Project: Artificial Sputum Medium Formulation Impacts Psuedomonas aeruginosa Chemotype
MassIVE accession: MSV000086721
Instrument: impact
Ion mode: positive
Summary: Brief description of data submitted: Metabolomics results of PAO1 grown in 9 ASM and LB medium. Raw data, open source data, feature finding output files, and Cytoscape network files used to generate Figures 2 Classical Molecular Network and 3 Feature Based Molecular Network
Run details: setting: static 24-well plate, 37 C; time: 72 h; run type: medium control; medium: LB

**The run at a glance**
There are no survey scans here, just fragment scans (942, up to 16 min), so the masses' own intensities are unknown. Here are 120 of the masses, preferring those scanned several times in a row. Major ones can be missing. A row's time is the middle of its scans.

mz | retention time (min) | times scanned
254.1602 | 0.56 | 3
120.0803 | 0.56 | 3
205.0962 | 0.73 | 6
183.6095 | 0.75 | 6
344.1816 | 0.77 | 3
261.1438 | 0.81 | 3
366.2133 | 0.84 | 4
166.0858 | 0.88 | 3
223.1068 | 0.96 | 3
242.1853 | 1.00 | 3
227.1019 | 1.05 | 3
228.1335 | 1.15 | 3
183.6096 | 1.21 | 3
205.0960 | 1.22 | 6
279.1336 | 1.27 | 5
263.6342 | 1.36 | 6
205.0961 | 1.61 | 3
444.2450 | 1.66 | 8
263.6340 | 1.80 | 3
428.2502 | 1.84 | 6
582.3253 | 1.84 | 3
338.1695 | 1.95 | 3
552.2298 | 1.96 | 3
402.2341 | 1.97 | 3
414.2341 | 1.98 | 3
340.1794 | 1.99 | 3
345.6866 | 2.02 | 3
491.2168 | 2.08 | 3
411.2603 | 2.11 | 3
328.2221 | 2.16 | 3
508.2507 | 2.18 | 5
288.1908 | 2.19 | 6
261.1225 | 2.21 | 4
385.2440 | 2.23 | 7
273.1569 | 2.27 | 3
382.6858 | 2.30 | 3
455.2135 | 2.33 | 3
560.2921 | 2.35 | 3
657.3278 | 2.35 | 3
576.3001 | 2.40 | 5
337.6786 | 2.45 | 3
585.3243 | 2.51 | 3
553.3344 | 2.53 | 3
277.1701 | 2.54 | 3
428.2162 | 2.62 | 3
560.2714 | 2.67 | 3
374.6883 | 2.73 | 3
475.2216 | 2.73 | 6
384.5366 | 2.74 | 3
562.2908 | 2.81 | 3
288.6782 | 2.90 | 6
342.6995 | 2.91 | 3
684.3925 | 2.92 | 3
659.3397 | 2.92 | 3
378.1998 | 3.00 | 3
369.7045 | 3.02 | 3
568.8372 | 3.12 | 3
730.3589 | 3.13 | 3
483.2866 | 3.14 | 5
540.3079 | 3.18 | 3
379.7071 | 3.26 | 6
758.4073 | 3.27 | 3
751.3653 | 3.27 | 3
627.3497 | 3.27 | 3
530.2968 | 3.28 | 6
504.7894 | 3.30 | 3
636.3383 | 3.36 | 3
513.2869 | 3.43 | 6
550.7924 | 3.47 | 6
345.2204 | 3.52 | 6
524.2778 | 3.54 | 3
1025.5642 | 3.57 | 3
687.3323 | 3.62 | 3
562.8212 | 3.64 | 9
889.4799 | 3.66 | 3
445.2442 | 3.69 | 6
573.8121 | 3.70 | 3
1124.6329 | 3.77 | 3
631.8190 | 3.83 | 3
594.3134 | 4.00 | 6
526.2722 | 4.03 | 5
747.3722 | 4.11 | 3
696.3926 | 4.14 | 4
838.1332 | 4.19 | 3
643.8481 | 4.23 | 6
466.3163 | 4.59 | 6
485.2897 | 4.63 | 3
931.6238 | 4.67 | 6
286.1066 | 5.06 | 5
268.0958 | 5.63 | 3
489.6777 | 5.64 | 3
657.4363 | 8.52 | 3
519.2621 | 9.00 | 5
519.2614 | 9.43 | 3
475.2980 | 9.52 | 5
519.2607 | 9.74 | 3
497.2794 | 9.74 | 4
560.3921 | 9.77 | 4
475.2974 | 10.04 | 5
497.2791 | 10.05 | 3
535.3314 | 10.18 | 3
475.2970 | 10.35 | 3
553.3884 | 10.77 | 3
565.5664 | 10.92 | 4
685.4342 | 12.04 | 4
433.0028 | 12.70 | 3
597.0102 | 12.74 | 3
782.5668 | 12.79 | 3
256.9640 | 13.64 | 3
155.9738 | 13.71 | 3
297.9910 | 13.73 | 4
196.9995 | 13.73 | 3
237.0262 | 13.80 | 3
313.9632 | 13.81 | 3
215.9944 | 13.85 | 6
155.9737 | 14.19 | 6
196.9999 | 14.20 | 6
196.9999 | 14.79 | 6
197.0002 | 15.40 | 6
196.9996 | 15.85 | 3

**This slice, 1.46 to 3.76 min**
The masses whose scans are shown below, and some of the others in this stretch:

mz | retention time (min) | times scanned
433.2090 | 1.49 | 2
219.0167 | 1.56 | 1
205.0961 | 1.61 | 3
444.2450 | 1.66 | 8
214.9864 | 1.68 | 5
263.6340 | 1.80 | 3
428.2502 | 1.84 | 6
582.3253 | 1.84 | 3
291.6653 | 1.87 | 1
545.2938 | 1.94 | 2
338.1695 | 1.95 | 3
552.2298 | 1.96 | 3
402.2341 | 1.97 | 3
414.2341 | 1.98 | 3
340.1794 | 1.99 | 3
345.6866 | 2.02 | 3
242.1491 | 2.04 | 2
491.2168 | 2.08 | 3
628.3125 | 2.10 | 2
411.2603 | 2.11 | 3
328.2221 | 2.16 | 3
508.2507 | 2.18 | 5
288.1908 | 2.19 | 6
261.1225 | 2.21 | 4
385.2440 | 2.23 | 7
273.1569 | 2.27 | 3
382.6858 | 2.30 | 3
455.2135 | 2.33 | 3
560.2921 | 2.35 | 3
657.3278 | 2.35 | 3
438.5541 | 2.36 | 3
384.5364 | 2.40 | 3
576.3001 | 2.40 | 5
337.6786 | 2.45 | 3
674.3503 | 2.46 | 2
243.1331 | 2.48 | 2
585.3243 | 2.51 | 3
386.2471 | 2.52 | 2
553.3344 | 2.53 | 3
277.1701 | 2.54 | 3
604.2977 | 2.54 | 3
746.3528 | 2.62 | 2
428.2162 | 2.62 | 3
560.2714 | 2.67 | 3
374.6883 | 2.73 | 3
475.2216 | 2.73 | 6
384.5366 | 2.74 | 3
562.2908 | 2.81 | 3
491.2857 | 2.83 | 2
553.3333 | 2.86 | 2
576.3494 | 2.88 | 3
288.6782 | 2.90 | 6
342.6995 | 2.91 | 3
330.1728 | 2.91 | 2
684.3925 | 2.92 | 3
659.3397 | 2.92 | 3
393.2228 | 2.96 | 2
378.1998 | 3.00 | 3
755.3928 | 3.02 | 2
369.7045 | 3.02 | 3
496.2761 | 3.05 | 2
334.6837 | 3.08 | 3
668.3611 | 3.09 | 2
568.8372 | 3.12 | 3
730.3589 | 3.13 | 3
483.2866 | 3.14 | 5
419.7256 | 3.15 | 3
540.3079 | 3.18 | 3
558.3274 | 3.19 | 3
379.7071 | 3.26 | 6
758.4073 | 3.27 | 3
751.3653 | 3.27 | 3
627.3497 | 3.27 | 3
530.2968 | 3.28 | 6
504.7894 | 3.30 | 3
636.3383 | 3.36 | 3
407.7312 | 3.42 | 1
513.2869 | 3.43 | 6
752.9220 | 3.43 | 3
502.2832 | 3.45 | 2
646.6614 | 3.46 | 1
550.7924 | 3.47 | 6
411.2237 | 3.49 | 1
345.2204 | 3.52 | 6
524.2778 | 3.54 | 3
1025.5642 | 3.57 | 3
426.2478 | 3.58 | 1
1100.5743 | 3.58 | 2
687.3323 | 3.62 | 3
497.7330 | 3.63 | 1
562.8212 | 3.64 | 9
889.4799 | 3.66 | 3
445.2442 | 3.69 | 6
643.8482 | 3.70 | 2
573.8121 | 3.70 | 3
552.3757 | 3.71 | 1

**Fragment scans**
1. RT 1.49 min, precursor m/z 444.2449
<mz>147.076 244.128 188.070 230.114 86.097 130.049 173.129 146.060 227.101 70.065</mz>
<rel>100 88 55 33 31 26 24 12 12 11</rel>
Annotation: C19H34N5O7+; most likely C19H33N5O7 as [M+H]+. No structure assigned. This scan alone may not settle the call.
Peaks: m/z 70.065 C4H8N+ | m/z 86.097 C5H12N+ | m/z 130.049 C5H8NO3+ | m/z 146.060 C9H8NO+ | m/z 147.076 C5H11N2O3+ | m/z 173.129 C8H17N2O2+ | m/z 188.070 C11H10NO2+ | m/z 227.101 C10H15N2O4+ | m/z 244.128 C10H18N3O4+

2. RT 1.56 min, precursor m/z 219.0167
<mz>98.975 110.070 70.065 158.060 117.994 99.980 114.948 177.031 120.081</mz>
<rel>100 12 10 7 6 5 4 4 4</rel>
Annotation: Likely inorganic or metal-containing ion.

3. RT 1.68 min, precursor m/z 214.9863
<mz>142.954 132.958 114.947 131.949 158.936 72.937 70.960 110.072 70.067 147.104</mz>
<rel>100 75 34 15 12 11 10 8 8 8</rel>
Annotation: Likely inorganic or metal-containing ion.

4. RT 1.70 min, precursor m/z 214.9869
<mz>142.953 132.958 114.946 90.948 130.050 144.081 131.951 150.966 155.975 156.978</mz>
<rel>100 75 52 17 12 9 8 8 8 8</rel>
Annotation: Likely inorganic or metal-containing ion.

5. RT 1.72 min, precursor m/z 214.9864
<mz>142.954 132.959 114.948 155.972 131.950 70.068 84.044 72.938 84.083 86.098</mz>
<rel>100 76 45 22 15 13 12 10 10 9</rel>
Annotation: Likely inorganic or metal-containing ion.

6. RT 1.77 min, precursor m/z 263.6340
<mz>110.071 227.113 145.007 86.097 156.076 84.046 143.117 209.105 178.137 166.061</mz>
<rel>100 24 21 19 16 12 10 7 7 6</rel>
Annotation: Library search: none. No formula scored well.

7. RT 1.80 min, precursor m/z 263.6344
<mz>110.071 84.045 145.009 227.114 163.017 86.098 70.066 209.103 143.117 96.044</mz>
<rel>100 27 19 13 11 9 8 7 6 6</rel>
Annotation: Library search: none. No formula scored well.

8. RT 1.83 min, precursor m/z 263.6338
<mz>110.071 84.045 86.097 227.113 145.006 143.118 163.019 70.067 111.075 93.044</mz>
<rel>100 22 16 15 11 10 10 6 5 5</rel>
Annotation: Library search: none. No formula scored well.

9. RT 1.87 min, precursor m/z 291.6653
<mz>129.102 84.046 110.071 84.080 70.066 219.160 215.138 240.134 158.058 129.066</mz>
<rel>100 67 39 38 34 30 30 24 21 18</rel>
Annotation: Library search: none. No formula scored well. Low-mass fragments fit 84.080 C5H10N+, 84.046 C4H6NO+, 70.066 C4H8N+. Often a marker: 84.080 (lysine or pipecolate immonium), 84.046 (glutamate or glutamine fragment), 70.066 (proline immonium); isomers are possible.

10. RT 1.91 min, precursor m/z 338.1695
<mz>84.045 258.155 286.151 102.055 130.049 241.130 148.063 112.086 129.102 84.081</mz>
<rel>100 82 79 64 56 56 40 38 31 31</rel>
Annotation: Ion formula probably C14H25N3NaO5+. This ion alone may not settle the call.
Peaks: m/z 84.045 C4H6NO+ | m/z 84.081 C5H10N+ | m/z 102.055 C4H8NO2+ | m/z 129.102 C6H13N2O+ | m/z 130.049 C5H8NO3+

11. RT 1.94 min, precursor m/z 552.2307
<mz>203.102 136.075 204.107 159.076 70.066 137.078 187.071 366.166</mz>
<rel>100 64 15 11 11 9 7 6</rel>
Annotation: [M+H]+ of C24H33N5O10; a weak lead is CC(NC(=O)C(N)CC(=O)O)C(=O)NC(Cc1ccc(O)cc1)C(=O)N1CCCC1C(=O)NC(CO)C(=O)O or something close to it. Class: Polypeptides.
Peaks: m/z 70.066 C4H8N+ | m/z 136.075 C8H10NO+ | m/z 159.076 C6H11N2O3+ | m/z 187.071 C7H11N2O4+ | m/z 203.102 C8H15N2O4+
Ranked candidates for C24H33N5O10 [M+H]+: CC(NC(=O)C(N)CC(=O)O)C(=O)NC(Cc1ccc(O)cc1)C(=O)N1CCCC1C(=O)NC(CO)C(=O)O: 24% | NCC(=O)NC(CCC(=O)O)C(=O)NC(Cc1ccc(O)cc1)C(=O)N1CCCC1C(=O)NC(CO)C(=O)O (in silico): 3% | not listed: 73%

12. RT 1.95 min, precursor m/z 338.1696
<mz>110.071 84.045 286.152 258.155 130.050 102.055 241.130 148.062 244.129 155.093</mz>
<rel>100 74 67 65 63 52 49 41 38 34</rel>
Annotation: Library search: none. Candidate ion formulas, none certain: C16H24N3O5+, score 0.21. Low-mass fragments fit 130.050 C5H8NO3+, 102.055 C4H8NO2+, 84.045 C4H6NO+. Often a marker: 84.045 (glutamate or glutamine fragment); isomers are possible.

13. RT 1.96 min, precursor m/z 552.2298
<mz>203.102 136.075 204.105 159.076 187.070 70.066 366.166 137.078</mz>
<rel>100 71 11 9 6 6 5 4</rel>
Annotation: [M+H]+ of C24H33N5O10; a weak lead is CC(NC(=O)C(N)CC(=O)O)C(=O)NC(Cc1ccc(O)cc1)C(=O)N1CCCC1C(=O)NC(CO)C(=O)O or something close to it. Class: Polypeptides.
Peaks: m/z 70.066 C4H8N+ | m/z 136.075 C8H10NO+ | m/z 159.076 C6H11N2O3+ | m/z 203.102 C8H15N2O4+ | m/z 366.166 C17H24N3O6+
Ranked candidates for C24H33N5O10 [M+H]+: CC(NC(=O)C(N)CC(=O)O)C(=O)NC(Cc1ccc(O)cc1)C(=O)N1CCCC1C(=O)NC(CO)C(=O)O: 24% | NCC(=O)NC(CCC(=O)O)C(=O)NC(Cc1ccc(O)cc1)C(=O)N1CCCC1C(=O)NC(CO)C(=O)O (in silico): 3% | not listed: 73%

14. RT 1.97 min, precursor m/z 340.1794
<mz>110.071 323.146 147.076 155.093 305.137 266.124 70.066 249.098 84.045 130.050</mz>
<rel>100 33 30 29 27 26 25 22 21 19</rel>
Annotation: Likely metal adduct ion.

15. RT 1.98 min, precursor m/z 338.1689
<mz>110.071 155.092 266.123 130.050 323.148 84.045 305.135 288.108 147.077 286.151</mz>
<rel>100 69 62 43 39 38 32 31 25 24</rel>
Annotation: Ion formula probably C14H25N3NaO5+. This ion alone may not settle the call.
Peaks: m/z 84.045 C4H6NO+ | m/z 110.071 C5H8N3+ | m/z 130.050 C5H8NO3+

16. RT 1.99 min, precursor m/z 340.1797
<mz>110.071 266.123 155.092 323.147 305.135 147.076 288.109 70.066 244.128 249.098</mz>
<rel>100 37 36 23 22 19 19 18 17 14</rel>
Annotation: Likely metal adduct ion.

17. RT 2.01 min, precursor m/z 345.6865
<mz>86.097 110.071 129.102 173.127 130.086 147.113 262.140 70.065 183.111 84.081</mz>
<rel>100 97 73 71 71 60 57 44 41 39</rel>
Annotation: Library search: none. No formula scored well. Low-mass fragments fit 86.097 C5H12N+, 84.081 C5H10N+, 70.065 C4H8N+. Often a marker: 86.097 (leucine or isoleucine immonium), 84.081 (lysine or pipecolate immonium), 70.065 (proline immonium); isomers are possible.

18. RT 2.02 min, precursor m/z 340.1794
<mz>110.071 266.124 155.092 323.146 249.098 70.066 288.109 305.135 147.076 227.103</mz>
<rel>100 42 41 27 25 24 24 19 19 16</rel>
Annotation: Likely metal adduct ion.

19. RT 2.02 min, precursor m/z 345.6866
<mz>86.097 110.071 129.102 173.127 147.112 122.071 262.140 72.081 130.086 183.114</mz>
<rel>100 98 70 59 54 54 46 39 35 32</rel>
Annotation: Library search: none. No formula scored well. Low-mass fragments fit 86.097 C5H12N+, 72.081 C4H10N+. Often a marker: 86.097 (leucine or isoleucine immonium); isomers are possible.

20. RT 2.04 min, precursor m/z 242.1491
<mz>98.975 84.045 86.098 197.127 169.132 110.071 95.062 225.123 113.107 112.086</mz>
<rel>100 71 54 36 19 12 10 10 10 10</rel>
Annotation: C11H20N3O3+; most likely C11H19N3O3 as [M+H]+. No structure assigned. Much of the strong signal is not assigned to this ion.

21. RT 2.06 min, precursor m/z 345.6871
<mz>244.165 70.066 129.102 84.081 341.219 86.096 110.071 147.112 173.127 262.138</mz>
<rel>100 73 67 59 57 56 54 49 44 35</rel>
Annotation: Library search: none. No formula scored well. Low-mass fragments fit 86.096 C5H12N+, 84.081 C5H10N+, 70.066 C4H8N+. Often a marker: 86.096 (leucine or isoleucine immonium), 84.081 (lysine or pipecolate immonium), 70.066 (proline immonium); isomers are possible.

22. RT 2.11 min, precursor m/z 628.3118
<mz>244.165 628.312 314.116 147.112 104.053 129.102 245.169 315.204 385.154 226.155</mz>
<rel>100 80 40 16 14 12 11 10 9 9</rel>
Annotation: C27H46N7O8S+; most likely C27H45N7O8S as [M+H]+. No structure assigned.
Peaks: m/z 104.053 C4H10NS+ | m/z 129.102 C6H13N2O+ | m/z 147.112 C6H15N2O2+ | m/z 226.155 C11H20N3O2+ | m/z 244.165 C11H22N3O3+ | m/z 385.154 C16H25N4O5S+ | m/z 628.312 C27H46N7O8S+ (precursor)
Ranked candidates for C27H45N7O8S [M+H]+: CSCCC(NC(=O)C(C)NC(=O)C1CCC(=O)N1)C(=O)NC(C)C(=O)N1CCCC1C(=O)NC(CCCCN)C(=O)O (in silico): 19% | not listed: 81%

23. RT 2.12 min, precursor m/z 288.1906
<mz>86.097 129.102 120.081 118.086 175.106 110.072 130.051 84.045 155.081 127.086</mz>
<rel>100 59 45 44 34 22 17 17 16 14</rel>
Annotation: C13H26N3O4+; most likely C13H25N3O4 as [M+H]+. No structure assigned. This scan alone may not settle the call.
Peaks: m/z 84.045 C4H6NO+ | m/z 86.097 C5H12N+ | m/z 110.072 C5H8N3+ | m/z 118.086 C5H12NO2+ | m/z 120.081 C8H10N+ | m/z 127.086 C6H11N2O+ | m/z 129.102 C6H13N2O+ | m/z 130.051 C5H8NO3+ | m/z 155.081 C7H11N2O2+ | m/z 175.106 C7H15N2O3+
Ranked candidates for C13H25N3O4 [M+H]+: Leu-Gly-Val, CC(C)CC(N)C(=O)NCC(=O)NC(C(=O)O)C(C)C: 22% | Ile-Gly-Val, CCC(C)C(N)C(=O)NCC(=O)NC(C(=O)O)C(C)C: 14% | not listed: 64%

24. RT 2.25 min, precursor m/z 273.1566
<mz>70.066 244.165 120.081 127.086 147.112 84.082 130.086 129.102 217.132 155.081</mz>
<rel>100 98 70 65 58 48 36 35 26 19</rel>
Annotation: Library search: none. No formula scored well. Low-mass fragments fit 120.081 C8H10N+, 84.082 C5H10N+, 70.066 C4H8N+. Often a marker: 120.081 (phenylalanine immonium), 84.082 (lysine or pipecolate immonium), 70.066 (proline immonium); isomers are possible.

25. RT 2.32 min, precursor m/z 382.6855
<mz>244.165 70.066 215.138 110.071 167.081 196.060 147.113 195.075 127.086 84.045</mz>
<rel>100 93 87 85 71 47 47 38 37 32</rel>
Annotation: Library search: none. No formula scored well. Low-mass fragments fit 84.045 C4H6NO+, 70.066 C4H8N+. Often a marker: 84.045 (glutamate or glutamine fragment), 70.066 (proline immonium); isomers are possible.

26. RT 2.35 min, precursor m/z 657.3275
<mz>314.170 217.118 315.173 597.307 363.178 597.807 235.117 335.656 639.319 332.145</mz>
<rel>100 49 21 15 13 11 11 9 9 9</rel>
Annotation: Ion formula probably C32H45N6O9+. This ion alone may not settle the call.
Peaks: m/z 314.170 C14H24N3O5+ | m/z 597.307 C30H41N6O7+ | m/z 639.319 C32H43N6O8+

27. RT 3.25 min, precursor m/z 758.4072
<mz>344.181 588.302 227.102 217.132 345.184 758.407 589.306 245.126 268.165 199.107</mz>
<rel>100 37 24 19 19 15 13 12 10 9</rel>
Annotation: C37H56N7O10+; most likely C37H55N7O10 as [M+H]+. No structure assigned. Class: Carboxylic acids and derivatives.
Peaks: m/z 199.107 C9H15N2O3+ | m/z 217.132 C13H17N2O+ | m/z 268.165 C13H22N3O3+ | m/z 758.407 C37H56N7O10+ (precursor)
Ranked candidates for C37H55N7O10 [M+H]+: CC(NC(=O)C(N)C(C)C)C(=O)N1CCCC1C(=O)NC(Cc1ccccc1)C(=O)N1CCCC1C(=O)NC(CCC(=O)O)C(=O)NC(C(=O)O)C(C)C (in silico): 22% | not listed: 78%

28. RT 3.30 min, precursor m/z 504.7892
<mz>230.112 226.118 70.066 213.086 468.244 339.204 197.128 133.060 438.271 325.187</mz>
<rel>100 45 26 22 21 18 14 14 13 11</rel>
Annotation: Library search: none. No formula scored well. Low-mass fragments fit 70.066 C4H8N+. Often a marker: 70.066 (proline immonium); isomers are possible.

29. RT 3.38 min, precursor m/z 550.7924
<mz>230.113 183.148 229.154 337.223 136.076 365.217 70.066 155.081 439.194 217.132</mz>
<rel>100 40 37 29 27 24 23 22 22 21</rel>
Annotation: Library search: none. No formula scored well. Low-mass fragments fit 70.066 C4H8N+. Often a marker: 70.066 (proline immonium); isomers are possible.

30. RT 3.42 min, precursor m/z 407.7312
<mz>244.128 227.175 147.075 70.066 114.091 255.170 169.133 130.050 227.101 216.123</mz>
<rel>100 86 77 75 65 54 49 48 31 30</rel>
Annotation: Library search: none. No formula scored well. Low-mass fragments fit 147.075 C5H11N2O3+, 70.066 C4H8N+. Often a marker: 70.066 (proline immonium); isomers are possible.

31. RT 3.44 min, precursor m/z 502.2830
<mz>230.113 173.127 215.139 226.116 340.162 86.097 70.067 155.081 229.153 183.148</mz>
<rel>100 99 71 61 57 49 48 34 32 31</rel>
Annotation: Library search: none. No formula scored well. Low-mass fragments fit 86.097 C5H12N+. Often a marker: 86.097 (leucine or isoleucine immonium); isomers are possible.

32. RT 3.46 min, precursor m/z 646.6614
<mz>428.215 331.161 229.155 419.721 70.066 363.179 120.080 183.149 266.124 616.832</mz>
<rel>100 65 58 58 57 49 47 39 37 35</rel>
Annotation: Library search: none. No formula scored well. Low-mass fragments fit 70.066 C4H8N+. Often a marker: 70.066 (proline immonium); isomers are possible.

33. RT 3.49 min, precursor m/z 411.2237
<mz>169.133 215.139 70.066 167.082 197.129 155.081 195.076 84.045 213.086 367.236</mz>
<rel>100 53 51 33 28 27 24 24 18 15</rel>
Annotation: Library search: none. No formula scored well. Mass differences fit CO2 to 367.236. Low-mass fragments fit 84.045 C4H6NO+, 70.066 C4H8N+. Often a marker: 84.045 (glutamate or glutamine fragment), 70.066 (proline immonium); isomers are possible.

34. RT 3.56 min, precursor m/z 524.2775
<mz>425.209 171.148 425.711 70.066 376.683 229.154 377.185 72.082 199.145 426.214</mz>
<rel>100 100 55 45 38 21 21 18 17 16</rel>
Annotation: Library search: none. No formula scored well. Low-mass fragments fit 72.082 C4H10N+, 70.066 C4H8N+. Often a marker: 70.066 (proline immonium); isomers are possible.

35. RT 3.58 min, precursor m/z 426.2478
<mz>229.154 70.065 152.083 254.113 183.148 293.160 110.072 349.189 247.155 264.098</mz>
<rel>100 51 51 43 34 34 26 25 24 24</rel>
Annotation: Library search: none. No formula scored well. Low-mass fragments fit 70.065 C4H8N+. Often a marker: 70.065 (proline immonium); isomers are possible.

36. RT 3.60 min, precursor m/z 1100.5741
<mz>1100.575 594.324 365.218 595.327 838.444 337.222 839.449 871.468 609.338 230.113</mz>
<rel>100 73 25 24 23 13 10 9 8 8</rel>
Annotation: Ion formula C55H78N11O13+; adduct and structure open.

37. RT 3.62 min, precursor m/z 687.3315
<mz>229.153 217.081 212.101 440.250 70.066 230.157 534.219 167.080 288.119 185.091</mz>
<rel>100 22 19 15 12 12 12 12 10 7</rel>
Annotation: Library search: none. No formula scored well. Low-mass fragments fit 70.066 C4H8N+.

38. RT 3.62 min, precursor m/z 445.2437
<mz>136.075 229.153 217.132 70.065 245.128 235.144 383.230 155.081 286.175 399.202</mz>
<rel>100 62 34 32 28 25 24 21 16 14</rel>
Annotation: Ion formula probably C25H34NO6+. What was isolated is the M+1 isotope of that ion.

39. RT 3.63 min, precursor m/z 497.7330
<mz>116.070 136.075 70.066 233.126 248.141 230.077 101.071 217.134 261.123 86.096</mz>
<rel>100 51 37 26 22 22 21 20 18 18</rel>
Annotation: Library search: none. No formula scored well. Low-mass fragments fit 116.070 C5H10NO2+, 101.071 C4H9N2O+, 86.096 C5H12N+, 70.066 C4H8N+. Often a marker: 86.096 (leucine or isoleucine immonium), 70.066 (proline immonium); isomers are possible.

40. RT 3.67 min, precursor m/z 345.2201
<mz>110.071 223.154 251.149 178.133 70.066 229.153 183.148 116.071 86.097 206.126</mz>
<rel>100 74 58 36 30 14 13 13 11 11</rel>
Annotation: Probably not a sample metabolite as such: magnesium adduct ion, MgC13H34N2O5Na+.

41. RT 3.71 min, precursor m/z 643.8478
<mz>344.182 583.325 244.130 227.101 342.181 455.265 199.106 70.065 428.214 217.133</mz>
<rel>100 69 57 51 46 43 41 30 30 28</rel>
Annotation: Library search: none. No formula scored well. Low-mass fragments fit 70.065 C4H8N+. Often a marker: 70.065 (proline immonium); isomers are possible.

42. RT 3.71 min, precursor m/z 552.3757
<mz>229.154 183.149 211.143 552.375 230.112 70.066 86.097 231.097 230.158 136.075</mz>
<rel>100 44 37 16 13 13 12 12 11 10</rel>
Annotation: C28H50N5O6+; most likely C28H49N5O6 as [M+H]+. No structure assigned.
Peaks: m/z 70.066 C4H8N+ | m/z 86.097 C5H12N+ | m/z 136.075 C8H10NO+ | m/z 183.149 C10H19N2O+ | m/z 211.143 C11H19N2O2+ | m/z 229.154 C11H21N2O3+ | m/z 230.112 C9H16N3O4+ | m/z 231.097 C9H15N2O5+ | m/z 552.375 C28H50N5O6+ (precursor)
Ranked candidates for C28H49N5O6 [M+H]+: CC(C)CC(N)C(=O)N1CCCC1C(=O)NC(CC(C)C)C(=O)N1CCCC1C(=O)NC(CC(C)C)C(=O)O: 11% | CCC(C)C(N)C(=O)N1CCCC1C(=O)NC(C(=O)N1CCCC1C(=O)NC(C(=O)O)C(C)CC)C(C)CC (in silico): 4% | not listed: 85%

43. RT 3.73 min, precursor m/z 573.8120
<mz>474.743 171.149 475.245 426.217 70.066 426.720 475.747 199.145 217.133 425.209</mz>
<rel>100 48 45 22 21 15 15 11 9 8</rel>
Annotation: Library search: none. No formula scored well. Low-mass fragments fit 70.066 C4H8N+. Often a marker: 70.066 (proline immonium); isomers are possible.

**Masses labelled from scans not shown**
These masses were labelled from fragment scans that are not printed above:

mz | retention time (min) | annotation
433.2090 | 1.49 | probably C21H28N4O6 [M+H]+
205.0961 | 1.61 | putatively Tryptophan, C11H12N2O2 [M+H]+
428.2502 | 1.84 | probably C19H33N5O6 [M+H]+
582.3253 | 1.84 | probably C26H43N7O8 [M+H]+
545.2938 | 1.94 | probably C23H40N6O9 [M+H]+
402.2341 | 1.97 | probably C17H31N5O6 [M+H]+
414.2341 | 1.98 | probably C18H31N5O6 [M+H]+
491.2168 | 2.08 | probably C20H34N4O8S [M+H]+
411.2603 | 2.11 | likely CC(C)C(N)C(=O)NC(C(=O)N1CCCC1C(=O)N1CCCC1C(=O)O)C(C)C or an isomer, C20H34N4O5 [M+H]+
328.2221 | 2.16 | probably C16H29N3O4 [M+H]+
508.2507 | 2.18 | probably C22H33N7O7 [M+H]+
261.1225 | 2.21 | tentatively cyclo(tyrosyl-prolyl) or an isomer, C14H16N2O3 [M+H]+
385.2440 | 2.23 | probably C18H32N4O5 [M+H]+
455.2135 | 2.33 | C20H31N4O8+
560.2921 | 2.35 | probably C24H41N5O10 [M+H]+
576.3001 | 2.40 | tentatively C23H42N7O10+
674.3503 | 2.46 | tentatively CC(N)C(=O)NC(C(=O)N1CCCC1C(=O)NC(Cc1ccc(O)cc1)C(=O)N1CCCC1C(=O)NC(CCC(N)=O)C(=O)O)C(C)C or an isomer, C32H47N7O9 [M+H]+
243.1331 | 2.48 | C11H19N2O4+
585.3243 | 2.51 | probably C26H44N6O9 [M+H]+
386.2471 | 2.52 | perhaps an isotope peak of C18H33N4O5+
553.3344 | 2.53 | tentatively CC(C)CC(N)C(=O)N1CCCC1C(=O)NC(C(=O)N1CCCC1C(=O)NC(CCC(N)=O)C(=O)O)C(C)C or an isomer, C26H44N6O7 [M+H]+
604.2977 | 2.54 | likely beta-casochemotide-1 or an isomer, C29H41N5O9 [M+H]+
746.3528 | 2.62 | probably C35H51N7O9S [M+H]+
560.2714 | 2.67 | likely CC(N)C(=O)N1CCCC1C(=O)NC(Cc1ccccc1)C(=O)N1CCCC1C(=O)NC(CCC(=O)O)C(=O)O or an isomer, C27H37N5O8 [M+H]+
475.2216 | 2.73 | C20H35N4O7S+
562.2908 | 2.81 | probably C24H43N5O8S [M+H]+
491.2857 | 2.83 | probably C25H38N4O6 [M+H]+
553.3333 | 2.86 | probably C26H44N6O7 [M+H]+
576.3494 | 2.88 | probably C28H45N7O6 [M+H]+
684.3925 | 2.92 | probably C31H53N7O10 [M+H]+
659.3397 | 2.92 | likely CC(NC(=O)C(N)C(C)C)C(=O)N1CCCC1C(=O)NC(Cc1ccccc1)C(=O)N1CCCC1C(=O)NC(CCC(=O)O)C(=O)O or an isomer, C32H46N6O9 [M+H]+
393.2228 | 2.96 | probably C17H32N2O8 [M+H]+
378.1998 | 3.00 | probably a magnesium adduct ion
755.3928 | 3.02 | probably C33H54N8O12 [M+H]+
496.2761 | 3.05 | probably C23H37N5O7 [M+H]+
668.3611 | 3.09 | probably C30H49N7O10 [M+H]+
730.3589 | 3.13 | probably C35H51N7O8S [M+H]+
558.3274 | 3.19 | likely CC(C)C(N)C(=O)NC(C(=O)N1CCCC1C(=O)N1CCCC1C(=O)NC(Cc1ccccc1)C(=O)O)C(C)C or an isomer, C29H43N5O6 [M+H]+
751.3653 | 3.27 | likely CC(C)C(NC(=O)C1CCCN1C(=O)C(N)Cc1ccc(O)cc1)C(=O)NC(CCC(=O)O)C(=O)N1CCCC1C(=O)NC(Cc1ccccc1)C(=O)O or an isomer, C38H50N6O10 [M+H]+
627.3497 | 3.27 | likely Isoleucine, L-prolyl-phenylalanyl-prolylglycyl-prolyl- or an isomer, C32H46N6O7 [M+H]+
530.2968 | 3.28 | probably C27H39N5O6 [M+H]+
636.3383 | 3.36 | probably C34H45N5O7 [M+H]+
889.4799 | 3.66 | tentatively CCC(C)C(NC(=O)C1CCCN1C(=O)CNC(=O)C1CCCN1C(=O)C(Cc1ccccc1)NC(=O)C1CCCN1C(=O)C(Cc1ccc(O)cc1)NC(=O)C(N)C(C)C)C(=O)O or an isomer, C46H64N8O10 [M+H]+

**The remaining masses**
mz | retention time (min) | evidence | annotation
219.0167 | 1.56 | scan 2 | probably an inorganic or metal-containing ion
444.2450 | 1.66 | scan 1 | probably C19H33N5O7 [M+H]+
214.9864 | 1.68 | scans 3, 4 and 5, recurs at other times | probably an inorganic or metal-containing ion (perhaps background, or a peak's tail)
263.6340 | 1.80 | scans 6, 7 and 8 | unknown
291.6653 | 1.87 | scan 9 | unknown
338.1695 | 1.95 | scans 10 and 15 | tentatively C14H25N3NaO5+
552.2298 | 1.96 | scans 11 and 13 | tentatively CC(NC(=O)C(N)CC(=O)O)C(=O)NC(Cc1ccc(O)cc1)C(=O)N1CCCC1C(=O)NC(CO)C(=O)O or an isomer, C24H33N5O10 [M+H]+
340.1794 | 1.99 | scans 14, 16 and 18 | probably a metal adduct ion
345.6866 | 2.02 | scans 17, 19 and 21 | unknown
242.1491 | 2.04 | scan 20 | probably C11H19N3O3 [M+H]+ (the spectrum may be mixed)
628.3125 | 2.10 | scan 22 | probably C27H45N7O8S [M+H]+
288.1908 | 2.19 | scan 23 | probably C13H25N3O4 [M+H]+
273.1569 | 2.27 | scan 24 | unknown
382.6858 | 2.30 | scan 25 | unknown
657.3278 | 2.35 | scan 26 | tentatively C32H45N6O9+
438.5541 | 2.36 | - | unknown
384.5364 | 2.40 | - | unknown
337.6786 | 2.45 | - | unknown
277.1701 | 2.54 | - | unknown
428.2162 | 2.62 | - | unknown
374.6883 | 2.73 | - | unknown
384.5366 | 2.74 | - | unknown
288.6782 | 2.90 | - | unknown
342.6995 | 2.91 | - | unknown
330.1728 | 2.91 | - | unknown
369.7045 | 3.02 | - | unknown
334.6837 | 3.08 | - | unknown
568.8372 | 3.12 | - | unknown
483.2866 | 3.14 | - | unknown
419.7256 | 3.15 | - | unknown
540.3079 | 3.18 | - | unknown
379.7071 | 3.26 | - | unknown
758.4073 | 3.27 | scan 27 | probably C37H55N7O10 [M+H]+
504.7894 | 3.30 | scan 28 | unknown
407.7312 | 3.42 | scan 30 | unknown
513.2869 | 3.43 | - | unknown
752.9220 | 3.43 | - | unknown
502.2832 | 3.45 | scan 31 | unknown
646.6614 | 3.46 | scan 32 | unknown
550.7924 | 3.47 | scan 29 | unknown
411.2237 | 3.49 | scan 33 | unknown
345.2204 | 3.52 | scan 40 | probably a magnesium adduct ion
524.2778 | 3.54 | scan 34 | unknown
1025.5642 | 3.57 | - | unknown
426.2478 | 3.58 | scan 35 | unknown
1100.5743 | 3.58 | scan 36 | probably C55H78N11O13+
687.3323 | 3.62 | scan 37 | unknown
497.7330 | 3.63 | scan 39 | unknown
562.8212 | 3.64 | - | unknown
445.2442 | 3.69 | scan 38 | perhaps an isotope peak of C25H34NO6+
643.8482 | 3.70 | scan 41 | unknown
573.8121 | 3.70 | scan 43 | unknown
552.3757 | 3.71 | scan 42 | probably C28H49N5O6 [M+H]+